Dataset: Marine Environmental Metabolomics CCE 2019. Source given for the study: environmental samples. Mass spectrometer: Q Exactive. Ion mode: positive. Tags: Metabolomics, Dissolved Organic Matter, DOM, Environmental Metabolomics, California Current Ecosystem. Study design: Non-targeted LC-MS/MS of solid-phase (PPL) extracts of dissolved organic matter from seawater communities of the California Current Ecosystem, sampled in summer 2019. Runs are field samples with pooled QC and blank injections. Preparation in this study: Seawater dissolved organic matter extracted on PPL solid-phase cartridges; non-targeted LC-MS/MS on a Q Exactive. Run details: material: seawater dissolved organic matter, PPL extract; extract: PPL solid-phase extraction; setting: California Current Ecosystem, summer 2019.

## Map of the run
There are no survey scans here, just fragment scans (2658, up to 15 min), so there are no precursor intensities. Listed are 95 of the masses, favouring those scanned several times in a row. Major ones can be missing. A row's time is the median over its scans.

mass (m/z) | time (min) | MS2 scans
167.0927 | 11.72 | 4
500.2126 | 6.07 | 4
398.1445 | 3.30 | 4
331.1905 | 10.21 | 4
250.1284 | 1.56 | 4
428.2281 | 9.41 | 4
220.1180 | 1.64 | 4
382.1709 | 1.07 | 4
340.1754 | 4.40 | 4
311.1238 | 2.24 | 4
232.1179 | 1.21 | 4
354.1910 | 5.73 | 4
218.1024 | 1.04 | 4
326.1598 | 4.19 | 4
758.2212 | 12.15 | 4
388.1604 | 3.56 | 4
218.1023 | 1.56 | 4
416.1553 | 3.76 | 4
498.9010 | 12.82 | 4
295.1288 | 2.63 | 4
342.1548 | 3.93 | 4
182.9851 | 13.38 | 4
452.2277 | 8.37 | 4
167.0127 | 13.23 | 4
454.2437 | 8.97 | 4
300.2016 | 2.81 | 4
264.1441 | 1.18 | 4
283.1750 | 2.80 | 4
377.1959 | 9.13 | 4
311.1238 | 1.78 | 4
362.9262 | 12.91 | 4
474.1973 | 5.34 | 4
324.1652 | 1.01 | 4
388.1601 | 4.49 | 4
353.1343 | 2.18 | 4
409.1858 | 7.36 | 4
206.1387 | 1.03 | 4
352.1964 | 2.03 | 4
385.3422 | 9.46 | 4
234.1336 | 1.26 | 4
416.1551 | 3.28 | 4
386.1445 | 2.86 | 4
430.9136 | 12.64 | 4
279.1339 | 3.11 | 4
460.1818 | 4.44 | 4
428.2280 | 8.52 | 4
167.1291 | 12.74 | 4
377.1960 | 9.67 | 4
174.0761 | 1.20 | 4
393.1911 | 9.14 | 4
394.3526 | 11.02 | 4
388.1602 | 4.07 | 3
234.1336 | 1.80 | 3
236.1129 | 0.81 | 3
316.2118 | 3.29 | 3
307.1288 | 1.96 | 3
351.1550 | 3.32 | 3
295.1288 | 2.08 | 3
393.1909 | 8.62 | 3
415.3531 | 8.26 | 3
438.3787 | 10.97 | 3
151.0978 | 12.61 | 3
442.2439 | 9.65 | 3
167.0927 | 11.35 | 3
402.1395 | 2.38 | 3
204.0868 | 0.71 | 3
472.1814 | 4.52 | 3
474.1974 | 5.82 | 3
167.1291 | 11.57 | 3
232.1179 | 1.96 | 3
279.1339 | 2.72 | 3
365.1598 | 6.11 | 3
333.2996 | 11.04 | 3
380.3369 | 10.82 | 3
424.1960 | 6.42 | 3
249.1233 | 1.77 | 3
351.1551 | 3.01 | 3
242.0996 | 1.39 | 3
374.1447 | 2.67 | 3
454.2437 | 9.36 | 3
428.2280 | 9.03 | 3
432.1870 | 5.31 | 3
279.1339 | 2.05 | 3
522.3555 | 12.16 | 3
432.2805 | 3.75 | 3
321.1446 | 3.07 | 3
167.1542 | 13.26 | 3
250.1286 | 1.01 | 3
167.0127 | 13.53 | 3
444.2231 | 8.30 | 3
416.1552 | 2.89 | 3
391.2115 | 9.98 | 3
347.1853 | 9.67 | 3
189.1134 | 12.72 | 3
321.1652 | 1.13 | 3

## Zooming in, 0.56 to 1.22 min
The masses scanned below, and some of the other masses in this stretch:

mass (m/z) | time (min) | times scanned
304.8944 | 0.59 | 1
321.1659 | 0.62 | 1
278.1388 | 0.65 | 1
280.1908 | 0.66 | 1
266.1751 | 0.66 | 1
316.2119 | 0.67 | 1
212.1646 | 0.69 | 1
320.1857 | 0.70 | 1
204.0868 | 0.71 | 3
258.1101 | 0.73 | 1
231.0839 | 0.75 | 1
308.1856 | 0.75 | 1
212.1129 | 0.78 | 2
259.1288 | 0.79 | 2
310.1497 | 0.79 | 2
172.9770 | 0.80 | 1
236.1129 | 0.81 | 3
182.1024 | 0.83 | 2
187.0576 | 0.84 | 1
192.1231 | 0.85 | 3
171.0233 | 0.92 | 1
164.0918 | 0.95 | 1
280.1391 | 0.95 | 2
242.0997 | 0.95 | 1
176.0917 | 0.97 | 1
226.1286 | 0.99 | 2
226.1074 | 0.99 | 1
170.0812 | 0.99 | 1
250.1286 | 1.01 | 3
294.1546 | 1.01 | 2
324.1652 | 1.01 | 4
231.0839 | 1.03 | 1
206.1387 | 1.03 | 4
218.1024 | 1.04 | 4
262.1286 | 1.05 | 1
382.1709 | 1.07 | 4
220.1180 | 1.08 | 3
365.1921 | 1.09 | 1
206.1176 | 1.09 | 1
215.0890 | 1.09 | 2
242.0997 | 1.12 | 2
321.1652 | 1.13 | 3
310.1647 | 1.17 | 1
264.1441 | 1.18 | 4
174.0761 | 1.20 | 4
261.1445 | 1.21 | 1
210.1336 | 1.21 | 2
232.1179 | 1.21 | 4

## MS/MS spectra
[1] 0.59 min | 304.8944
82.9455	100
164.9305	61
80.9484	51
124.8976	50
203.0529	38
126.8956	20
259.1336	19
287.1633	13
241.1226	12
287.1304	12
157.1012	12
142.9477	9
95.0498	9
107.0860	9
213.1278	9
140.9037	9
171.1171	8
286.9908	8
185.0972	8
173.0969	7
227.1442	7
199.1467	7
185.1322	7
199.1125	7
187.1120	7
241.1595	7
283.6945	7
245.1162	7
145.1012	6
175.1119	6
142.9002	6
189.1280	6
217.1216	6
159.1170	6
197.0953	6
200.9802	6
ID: Fragments with one fitting formula: 95.0498 C6H7O+. Formula: undetermined. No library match.

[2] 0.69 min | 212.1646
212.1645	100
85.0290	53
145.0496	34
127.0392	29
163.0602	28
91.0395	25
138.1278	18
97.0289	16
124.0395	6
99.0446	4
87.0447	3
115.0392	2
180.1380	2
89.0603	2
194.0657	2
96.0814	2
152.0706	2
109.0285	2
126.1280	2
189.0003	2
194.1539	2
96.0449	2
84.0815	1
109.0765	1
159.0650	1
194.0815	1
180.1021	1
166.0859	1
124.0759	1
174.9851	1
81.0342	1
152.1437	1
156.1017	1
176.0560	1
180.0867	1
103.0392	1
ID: Fragments with one fitting formula: 138.1278 C9H16N+, 99.0446 C5H7O2+, 97.0289 C5H5O2+, 87.0447 C4H7O2+, 85.0290 C4H5O2+. Formula: undetermined. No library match.

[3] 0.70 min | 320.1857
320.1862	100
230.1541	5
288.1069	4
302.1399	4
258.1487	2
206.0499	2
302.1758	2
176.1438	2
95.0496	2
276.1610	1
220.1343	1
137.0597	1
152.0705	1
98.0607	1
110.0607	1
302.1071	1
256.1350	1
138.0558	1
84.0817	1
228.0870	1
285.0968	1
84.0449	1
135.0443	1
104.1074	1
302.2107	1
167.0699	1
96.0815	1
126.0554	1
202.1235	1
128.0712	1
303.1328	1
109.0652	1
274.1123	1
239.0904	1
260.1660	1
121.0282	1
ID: Best ion formula, uncertain: C18H26NO4+. Estimated probability 0.81.
Annotated peaks:
84.0449: C4H6NO+
84.0817: C5H10N+
95.0496: C6H7O+
96.0815: C6H10N+
98.0607: C5H8NO+
104.1074: C5H14NO+
109.0652: C7H9O+
110.0607: C6H8NO+
121.0282: C7H5O2+
126.0554: C6H8NO2+
128.0712: C6H10NO2+
135.0443: C8H7O2+
137.0597: C8H9O2+
138.0558: C7H8NO2+
152.0705: C8H10NO2+
167.0699: C9H11O3+
176.1438: C12H18N+
202.1235: C13H16NO+
220.1343: C13H18NO2+
230.1541: C15H20NO+
258.1487: C16H20NO2+
260.1660: C16H22NO2+
276.1610: C16H22NO3+
302.1758: C18H24NO3+
320.1862: C18H26NO4+ precursor

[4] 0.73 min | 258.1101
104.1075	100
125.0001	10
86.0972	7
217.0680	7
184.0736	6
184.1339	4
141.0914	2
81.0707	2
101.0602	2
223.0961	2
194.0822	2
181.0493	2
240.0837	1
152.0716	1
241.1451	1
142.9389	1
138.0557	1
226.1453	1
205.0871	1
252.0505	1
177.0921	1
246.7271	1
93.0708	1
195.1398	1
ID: Fragments with one fitting formula: 104.1075 C5H14NO+. Possible markers: 104.1075 (choline). Formula candidates: C8H21NO6P+ 0.48. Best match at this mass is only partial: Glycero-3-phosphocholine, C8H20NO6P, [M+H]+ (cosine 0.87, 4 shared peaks).

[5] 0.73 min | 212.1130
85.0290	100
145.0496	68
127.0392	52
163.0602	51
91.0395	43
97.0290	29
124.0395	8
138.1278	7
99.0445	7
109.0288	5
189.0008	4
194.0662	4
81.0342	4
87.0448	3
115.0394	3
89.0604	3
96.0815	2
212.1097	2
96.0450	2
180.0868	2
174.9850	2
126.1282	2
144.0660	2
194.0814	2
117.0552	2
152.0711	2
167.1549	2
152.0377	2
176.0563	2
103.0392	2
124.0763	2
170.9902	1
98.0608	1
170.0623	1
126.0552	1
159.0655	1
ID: [M+NH4]+ of C7H14O6; a weak lead is Methyl beta-galactoside, COC1OC(CO)C(O)C(O)C1O or something close to it. Estimated probability 0.51. Class: Organooxygen compounds.
Annotated peaks:
85.0290: C4H5O2+
91.0395: C3H7O3+
97.0290: C5H5O2+
99.0445: C5H7O2+
109.0288: C6H5O2+
127.0392: C6H7O3+
145.0496: C6H9O4+
163.0602: C6H11O5+

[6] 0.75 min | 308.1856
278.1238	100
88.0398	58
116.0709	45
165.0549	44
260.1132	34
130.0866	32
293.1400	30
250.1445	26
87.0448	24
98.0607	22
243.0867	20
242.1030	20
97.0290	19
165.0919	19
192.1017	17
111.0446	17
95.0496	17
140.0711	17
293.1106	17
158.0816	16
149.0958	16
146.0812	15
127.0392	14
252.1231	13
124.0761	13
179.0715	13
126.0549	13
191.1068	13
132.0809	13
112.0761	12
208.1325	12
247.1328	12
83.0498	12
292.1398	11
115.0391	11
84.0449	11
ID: Best ion formula, uncertain: C17H26NO4+. Estimated probability 0.59.
Annotated peaks:
83.0498: C5H7O+
84.0449: C4H6NO+
87.0448: C4H7O2+
88.0398: C3H6NO2+
95.0496: C6H7O+
97.0290: C5H5O2+
98.0607: C5H8NO+
111.0446: C6H7O2+
112.0761: C6H10NO+
115.0391: C5H7O3+
116.0709: C5H10NO2+
124.0761: C7H10NO+
126.0549: C6H8NO2+
127.0392: C6H7O3+
130.0866: C6H12NO2+
132.0809: C9H10N+
140.0711: C7H10NO2+
146.0812: C6H12NO3+
149.0958: C10H13O+
158.0816: C7H12NO3+
165.0549: C9H9O3+
165.0919: C10H13O2+
179.0715: C10H11O3+
191.1068: C12H15O2+
192.1017: C11H14NO2+
247.1328: C15H19O3+
250.1445: C14H20NO3+
252.1231: C13H18NO4+

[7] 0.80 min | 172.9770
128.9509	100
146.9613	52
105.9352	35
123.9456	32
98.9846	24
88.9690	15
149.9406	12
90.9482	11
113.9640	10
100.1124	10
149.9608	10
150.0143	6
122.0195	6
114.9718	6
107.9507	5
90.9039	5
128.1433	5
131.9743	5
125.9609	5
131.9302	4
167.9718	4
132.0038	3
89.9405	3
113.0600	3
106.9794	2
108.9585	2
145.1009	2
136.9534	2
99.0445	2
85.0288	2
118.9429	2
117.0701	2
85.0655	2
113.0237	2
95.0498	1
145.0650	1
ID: Reads as inorganic or metal-containing ion. Estimated probability 0.80.

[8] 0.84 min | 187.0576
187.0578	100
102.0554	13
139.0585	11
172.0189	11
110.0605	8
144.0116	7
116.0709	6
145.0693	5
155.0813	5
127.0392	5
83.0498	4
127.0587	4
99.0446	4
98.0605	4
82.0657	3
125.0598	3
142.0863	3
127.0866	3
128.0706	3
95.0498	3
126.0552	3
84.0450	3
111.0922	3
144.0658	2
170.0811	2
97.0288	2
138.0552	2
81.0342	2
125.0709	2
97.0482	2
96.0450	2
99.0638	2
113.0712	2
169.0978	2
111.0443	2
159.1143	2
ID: Ion formula C6H12NaO5+; adduct and structure open.

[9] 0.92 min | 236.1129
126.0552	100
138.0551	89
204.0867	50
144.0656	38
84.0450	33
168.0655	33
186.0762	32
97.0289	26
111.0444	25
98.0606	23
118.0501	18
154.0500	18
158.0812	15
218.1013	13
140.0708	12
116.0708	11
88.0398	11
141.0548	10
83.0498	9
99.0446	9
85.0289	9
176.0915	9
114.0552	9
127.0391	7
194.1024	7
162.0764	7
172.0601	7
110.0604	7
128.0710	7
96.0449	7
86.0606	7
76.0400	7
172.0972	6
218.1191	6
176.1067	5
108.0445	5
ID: [M+H]+ of C9H17NO6; probably Methyl 2-acetamido-2-deoxy-glucopyranoside, COC1OC(CO)C(O)C(O)C1NC(C)=O or a near isomer. Estimated probability 0.75. Class: Organooxygen compounds.
Annotated peaks:
76.0400: C2H6NO2+
83.0498: C5H7O+
84.0450: C4H6NO+
85.0289: C4H5O2+
86.0606: C4H8NO+
88.0398: C3H6NO2+
96.0449: C5H6NO+
97.0289: C5H5O2+
98.0606: C5H8NO+
99.0446: C5H7O2+
108.0445: C6H6NO+
110.0604: C6H8NO+
111.0444: C6H7O2+
114.0552: C5H8NO2+
116.0708: C5H10NO2+
118.0501: C4H8NO3+
126.0552: C6H8NO2+
127.0391: C6H7O3+
128.0710: C6H10NO2+
138.0551: C7H8NO2+
140.0708: C7H10NO2+
141.0548: C7H9O3+
144.0656: C6H10NO3+
154.0500: C7H8NO3+
158.0812: C7H12NO3+
162.0764: C6H12NO4+
168.0655: C8H10NO3+
172.0601: C7H10NO4+
172.0972: C8H14NO3+
176.0915: C7H14NO4+
186.0762: C8H12NO4+
194.1024: C7H16NO5+
204.0867: C8H14NO5+

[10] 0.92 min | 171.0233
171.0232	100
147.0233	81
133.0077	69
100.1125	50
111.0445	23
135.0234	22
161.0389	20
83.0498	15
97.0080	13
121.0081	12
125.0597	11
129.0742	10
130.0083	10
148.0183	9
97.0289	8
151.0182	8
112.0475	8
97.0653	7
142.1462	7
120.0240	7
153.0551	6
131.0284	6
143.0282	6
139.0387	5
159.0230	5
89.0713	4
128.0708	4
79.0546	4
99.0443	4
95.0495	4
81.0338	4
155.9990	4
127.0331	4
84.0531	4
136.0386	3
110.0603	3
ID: Fragments with one fitting formula: 111.0445 C6H7O2+, 97.0289 C5H5O2+, 83.0498 C5H7O+. Formula: undetermined. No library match.

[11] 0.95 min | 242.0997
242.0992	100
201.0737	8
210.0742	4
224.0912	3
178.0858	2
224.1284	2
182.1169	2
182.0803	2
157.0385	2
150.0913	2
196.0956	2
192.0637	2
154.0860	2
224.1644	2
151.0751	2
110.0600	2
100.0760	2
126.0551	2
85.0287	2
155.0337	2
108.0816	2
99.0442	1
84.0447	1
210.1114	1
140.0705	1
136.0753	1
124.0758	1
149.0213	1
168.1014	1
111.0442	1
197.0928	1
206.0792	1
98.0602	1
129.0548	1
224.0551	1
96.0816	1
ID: Best ion formula, uncertain: C9H17NNaO5+. Estimated probability 0.81.
Annotated peaks:
84.0447: C4H6NO+
85.0287: C4H5O2+
96.0816: C6H10N+
98.0602: C5H8NO+
99.0442: C5H7O2+
100.0760: C5H10NO+
108.0816: C7H10N+
110.0600: C6H8NO+
111.0442: C6H7O2+
124.0758: C7H10NO+
126.0551: C6H8NO2+
129.0548: C6H9O3+
136.0753: C8H10NO+
140.0705: C7H10NO2+
150.0913: C9H12NO+
151.0751: C9H11O2+
154.0860: C8H12NO2+
155.0337: C7H7O4+
168.1014: C9H14NO2+
182.0803: C7H13NNaO3+
196.0956: C8H15NNaO3+
201.0737: C7H14NaO5+
210.0742: C8H13NNaO4+
242.0992: C9H17NNaO5+ precursor

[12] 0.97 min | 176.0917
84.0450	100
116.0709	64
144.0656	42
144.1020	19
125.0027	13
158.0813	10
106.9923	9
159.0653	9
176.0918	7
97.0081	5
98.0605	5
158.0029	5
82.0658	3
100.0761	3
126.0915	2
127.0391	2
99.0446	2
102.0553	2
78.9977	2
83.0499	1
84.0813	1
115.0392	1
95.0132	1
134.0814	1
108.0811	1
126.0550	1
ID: Tentatively dimethyl 2-aminopentanedioate, COC(=O)CCC(N)C(=O)OC (C7H13NO4, [M+H]+). Estimated probability 0.69. Class: Carboxylic acids and derivatives.
Chance of each structure for C7H13NO4 [M+H]+:
dimethyl 2-aminopentanedioate, COC(=O)CCC(N)C(=O)OC 0.69
none of these 0.31
Annotated peaks:
84.0450: C4H6NO+
98.0605: C5H8NO+
116.0709: C5H10NO2+
144.0656: C6H10NO3+
158.0813: C7H12NO3+
159.0653: C7H11O4+
176.0918: C7H14NO4+ precursor

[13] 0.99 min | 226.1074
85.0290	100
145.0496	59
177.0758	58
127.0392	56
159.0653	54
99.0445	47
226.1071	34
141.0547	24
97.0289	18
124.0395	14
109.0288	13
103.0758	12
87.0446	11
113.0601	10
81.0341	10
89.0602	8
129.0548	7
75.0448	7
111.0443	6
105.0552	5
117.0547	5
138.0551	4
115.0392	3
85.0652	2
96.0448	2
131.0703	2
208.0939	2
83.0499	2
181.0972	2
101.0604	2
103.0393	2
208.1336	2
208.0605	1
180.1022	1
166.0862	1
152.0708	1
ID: Fragments with one fitting formula: 145.0496 C6H9O4+, 141.0547 C7H9O3+, 129.0548 C6H9O3+, 127.0392 C6H7O3+, 124.0395 C6H6NO2+, 113.0601 C6H9O2+, 111.0443 C6H7O2+, 109.0288 C6H5O2+, 103.0758 C5H11O2+, 99.0445 C5H7O2+, 97.0289 C5H5O2+, 89.0602 C4H9O2+, 87.0446 C4H7O2+, 85.0290 C4H5O2+, 81.0341 C5H5O+. Formula: undetermined. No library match.

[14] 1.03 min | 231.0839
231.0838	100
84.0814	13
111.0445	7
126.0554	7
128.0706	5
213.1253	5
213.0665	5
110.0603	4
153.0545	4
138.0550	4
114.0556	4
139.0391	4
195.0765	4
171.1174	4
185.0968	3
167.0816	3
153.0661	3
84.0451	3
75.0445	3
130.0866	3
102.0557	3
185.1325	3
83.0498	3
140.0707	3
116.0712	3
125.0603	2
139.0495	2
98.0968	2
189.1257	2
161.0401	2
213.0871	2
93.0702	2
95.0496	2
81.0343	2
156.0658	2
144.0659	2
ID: Fragments with one fitting formula: 171.1174 C13H15+, 167.0816 C8H11N2O2+, 156.0658 C7H10NO3+, 153.0661 C7H9N2O2+, 140.0707 C7H10NO2+, 138.0550 C7H8NO2+, 128.0706 C6H10NO2+, 126.0554 C6H8NO2+, 114.0556 C5H8NO2+, 110.0603 C6H8NO+, 95.0496 C6H7O+, 93.0702 C7H9+, 84.0814 C5H10N+, 75.0445 C3H7O2+. Possible markers: 84.0814 (lysine or pipecolate immonium). Formula: undetermined. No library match.

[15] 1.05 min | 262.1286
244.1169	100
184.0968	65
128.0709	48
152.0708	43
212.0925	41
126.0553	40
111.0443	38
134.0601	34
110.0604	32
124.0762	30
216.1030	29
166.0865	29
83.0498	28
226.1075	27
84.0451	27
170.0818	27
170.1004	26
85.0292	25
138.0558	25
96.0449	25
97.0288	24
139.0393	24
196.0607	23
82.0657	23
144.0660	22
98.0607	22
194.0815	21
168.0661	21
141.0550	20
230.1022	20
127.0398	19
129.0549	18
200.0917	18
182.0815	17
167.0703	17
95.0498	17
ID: Likely formula C11H19NO6 ([M+H]+, ion C11H20NO6+). Estimated probability 0.74.
Annotated peaks:
82.0657: C5H8N+
83.0498: C5H7O+
84.0451: C4H6NO+
85.0292: C4H5O2+
95.0498: C6H7O+
96.0449: C5H6NO+
97.0288: C5H5O2+
98.0607: C5H8NO+
110.0604: C6H8NO+
111.0443: C6H7O2+
124.0762: C7H10NO+
126.0553: C6H8NO2+
127.0398: C6H7O3+
128.0709: C6H10NO2+
129.0549: C6H9O3+
134.0601: C8H8NO+
138.0558: C7H8NO2+
139.0393: C7H7O3+
141.0550: C7H9O3+
144.0660: C6H10NO3+
152.0708: C8H10NO2+
166.0865: C9H12NO2+
167.0703: C9H11O3+
168.0661: C8H10NO3+
170.0818: C8H12NO3+
182.0815: C9H12NO3+
184.0968: C9H14NO3+
194.0815: C10H12NO3+
196.0607: C9H10NO4+
200.0917: C9H14NO4+
212.0925: C10H14NO4+
226.1075: C11H16NO4+
230.1022: C10H16NO5+

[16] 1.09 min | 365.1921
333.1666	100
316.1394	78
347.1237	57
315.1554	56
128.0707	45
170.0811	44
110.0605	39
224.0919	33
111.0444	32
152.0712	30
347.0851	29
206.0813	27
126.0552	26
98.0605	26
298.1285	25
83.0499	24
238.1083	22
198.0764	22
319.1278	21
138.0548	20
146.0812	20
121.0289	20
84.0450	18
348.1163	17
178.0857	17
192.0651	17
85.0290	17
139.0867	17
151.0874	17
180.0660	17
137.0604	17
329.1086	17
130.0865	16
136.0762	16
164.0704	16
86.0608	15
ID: Best ion formula, uncertain: C15H29N2O8+. Estimated probability 0.64.
Annotated peaks:
83.0499: C5H7O+
84.0450: C4H6NO+
85.0290: C4H5O2+
86.0608: C4H8NO+
98.0605: C5H8NO+
110.0605: C6H8NO+
111.0444: C6H7O2+
121.0289: C7H5O2+
126.0552: C6H8NO2+
128.0707: C6H10NO2+
130.0865: C6H12NO2+
136.0762: C8H10NO+
137.0604: C8H9O2+
138.0548: C7H8NO2+
139.0867: C7H11N2O+
146.0812: C6H12NO3+
151.0874: C8H11N2O+
152.0712: C8H10NO2+
164.0704: C9H10NO2+
170.0811: C8H12NO3+
180.0660: C9H10NO3+
192.0651: C10H10NO3+
198.0764: C9H12NO4+
238.1083: C12H16NO4+
298.1285: C14H20NO6+
315.1554: C14H23N2O6+
316.1394: C14H22NO7+
319.1278: C13H21NO8+•
333.1666: C14H25N2O7+

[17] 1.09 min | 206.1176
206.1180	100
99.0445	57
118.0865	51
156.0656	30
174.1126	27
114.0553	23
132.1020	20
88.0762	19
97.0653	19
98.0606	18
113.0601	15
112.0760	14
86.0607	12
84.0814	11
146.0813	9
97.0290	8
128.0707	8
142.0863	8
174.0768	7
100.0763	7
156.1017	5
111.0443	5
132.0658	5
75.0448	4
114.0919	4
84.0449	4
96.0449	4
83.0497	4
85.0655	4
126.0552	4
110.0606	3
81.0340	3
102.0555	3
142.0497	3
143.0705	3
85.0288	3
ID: Best ion formula, uncertain: C12H16NO2+. Estimated probability 0.81.
Annotated peaks:
75.0448: C3H7O2+
81.0340: C5H5O+
83.0497: C5H7O+
84.0449: C4H6NO+
84.0814: C5H10N+
85.0288: C4H5O2+
85.0655: C5H9O+
86.0607: C4H8NO+
88.0762: C4H10NO+
96.0449: C5H6NO+
97.0290: C5H5O2+
97.0653: C6H9O+
98.0606: C5H8NO+
99.0445: C5H7O2+
100.0763: C5H10NO+
102.0555: C4H8NO2+
110.0606: C6H8NO+
111.0443: C6H7O2+
112.0760: C6H10NO+
113.0601: C6H9O2+
114.0553: C5H8NO2+
114.0919: C6H12NO+
118.0865: C5H12NO2+
126.0552: C6H8NO2+
128.0707: C6H10NO2+
142.0863: C7H12NO2+
156.1017: C8H14NO2+
206.1180: C12H16NO2+ precursor

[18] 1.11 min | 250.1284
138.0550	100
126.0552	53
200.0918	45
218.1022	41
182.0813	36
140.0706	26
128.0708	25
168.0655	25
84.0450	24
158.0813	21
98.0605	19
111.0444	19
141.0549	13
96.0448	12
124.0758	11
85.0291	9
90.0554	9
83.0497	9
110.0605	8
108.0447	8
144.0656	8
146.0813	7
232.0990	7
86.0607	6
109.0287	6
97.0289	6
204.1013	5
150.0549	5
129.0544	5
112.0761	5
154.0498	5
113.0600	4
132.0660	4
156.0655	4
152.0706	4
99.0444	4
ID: [M+H]+ of C10H19NO6; a weak lead is COC1OC(CO)C(OC)C(O)C1NC(C)=O or something close to it. Estimated probability 0.50. Class: Organooxygen compounds.
Annotated peaks:
83.0497: C5H7O+
84.0450: C4H6NO+
85.0291: C4H5O2+
86.0607: C4H8NO+
90.0554: C3H8NO2+
96.0448: C5H6NO+
97.0289: C5H5O2+
98.0605: C5H8NO+
108.0447: C6H6NO+
109.0287: C6H5O2+
110.0605: C6H8NO+
111.0444: C6H7O2+
112.0761: C6H10NO+
113.0600: C6H9O2+
124.0758: C7H10NO+
126.0552: C6H8NO2+
128.0708: C6H10NO2+
129.0544: C6H9O3+
138.0550: C7H8NO2+
140.0706: C7H10NO2+
141.0549: C7H9O3+
144.0656: C6H10NO3+
146.0813: C6H12NO3+
150.0549: C8H8NO2+
154.0498: C7H8NO3+
158.0813: C7H12NO3+
168.0655: C8H10NO3+
182.0813: C9H12NO3+
200.0918: C9H14NO4+
218.1022: C9H16NO5+

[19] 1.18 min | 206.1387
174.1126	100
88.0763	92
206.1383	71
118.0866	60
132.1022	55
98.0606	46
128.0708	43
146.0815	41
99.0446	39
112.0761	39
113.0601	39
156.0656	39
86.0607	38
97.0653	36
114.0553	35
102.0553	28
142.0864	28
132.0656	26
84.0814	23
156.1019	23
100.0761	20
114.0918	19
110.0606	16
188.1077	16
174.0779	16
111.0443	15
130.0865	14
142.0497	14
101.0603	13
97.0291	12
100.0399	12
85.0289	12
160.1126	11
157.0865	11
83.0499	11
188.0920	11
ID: Likely formula C9H19NO4 ([M+H]+, ion C9H20NO4+). Estimated probability 0.87.
Annotated peaks:
83.0499: C5H7O+
84.0814: C5H10N+
85.0289: C4H5O2+
86.0607: C4H8NO+
88.0763: C4H10NO+
97.0291: C5H5O2+
97.0653: C6H9O+
98.0606: C5H8NO+
99.0446: C5H7O2+
100.0399: C4H6NO2+
100.0761: C5H10NO+
101.0603: C5H9O2+
102.0553: C4H8NO2+
110.0606: C6H8NO+
111.0443: C6H7O2+
112.0761: C6H10NO+
113.0601: C6H9O2+
114.0918: C6H12NO+
118.0866: C5H12NO2+
128.0708: C6H10NO2+
130.0865: C6H12NO2+
132.0656: C5H10NO3+
132.1022: C6H14NO2+
142.0864: C7H12NO2+
146.0815: C6H12NO3+
156.1019: C8H14NO2+
157.0865: C8H13O3+
174.1126: C8H16NO3+
206.1383: C9H20NO4+ precursor

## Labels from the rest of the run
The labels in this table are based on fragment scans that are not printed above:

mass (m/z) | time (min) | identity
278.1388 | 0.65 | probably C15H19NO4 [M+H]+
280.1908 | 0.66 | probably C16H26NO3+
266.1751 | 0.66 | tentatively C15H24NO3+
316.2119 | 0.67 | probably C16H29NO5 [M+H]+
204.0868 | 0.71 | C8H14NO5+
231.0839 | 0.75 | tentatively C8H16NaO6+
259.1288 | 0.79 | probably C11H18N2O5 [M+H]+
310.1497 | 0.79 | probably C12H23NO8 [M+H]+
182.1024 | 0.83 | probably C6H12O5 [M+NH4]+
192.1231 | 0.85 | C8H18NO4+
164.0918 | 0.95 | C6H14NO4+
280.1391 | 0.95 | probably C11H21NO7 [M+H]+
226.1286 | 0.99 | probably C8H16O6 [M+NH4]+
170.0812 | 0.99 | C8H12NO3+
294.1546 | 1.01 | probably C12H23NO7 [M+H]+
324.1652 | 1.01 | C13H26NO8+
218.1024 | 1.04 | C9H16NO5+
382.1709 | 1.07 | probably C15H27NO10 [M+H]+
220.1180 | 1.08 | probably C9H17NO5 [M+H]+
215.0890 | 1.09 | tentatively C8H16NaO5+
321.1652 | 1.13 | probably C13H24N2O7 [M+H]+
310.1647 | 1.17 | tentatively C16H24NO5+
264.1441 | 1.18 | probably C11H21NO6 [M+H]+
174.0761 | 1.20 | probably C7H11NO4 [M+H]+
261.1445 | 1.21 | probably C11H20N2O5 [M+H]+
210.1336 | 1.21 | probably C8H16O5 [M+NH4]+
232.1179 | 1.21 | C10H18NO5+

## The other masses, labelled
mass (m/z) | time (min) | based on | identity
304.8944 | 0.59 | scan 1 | unlabelled
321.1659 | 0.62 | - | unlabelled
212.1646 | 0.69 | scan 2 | unlabelled
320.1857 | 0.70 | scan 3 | tentatively C18H26NO4+
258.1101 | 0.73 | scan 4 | unlabelled
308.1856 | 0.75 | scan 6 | tentatively C17H26NO4+
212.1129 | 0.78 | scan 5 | tentatively Methyl beta-galactoside or an isomer, C7H14O6 [M+NH4]+
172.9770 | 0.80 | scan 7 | probably an inorganic or metal-containing ion
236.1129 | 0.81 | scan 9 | likely Methyl 2-acetamido-2-deoxy-glucopyranoside or an isomer, C9H17NO6 [M+H]+
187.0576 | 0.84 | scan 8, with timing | probably [M+Na]+ of the molecule that gives 182.1024 (C6H12O5)
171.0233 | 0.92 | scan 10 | unlabelled
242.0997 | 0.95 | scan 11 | tentatively C9H17NNaO5+
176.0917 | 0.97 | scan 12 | tentatively dimethyl 2-aminopentanedioate, C7H13NO4 [M+H]+
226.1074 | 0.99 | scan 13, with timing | probably [M+H-2H2O]+ of the molecule that gives 262.1286 (C11H19NO6)
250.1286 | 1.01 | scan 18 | tentatively COC1OC(CO)C(OC)C(O)C1NC(C)=O or an isomer, C10H19NO6 [M+H]+
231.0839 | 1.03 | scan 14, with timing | probably [M+Na]+ of the molecule that gives 226.1286 (C8H16O6)
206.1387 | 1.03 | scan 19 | probably C9H19NO4 [M+H]+
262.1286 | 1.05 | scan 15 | probably C11H19NO6 [M+H]+
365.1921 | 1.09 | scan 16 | tentatively C15H29N2O8+
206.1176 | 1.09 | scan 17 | tentatively C12H16NO2+
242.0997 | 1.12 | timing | probably [M+Na]+ of the molecule that gives 220.1180 (C9H17NO5)

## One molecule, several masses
- At 0.83 min, 2 masses probably come from one molecule, C6H12O5: 182.1024 [M+NH4]+ and 187.0576 [M+Na]+.
- At 0.99 min, 2 masses probably come from one molecule, C8H16O6: 226.1286 [M+NH4]+ and 231.0839 [M+Na]+.
- At 1.05 min, 2 masses probably come from one molecule, C11H19NO6: 262.1286 [M+H]+ and 226.1074 [M+H-2H2O]+.
- At 1.08 min, 2 masses probably come from one molecule, C9H17NO5: 220.1180 [M+H]+ and 242.0997 [M+Na]+.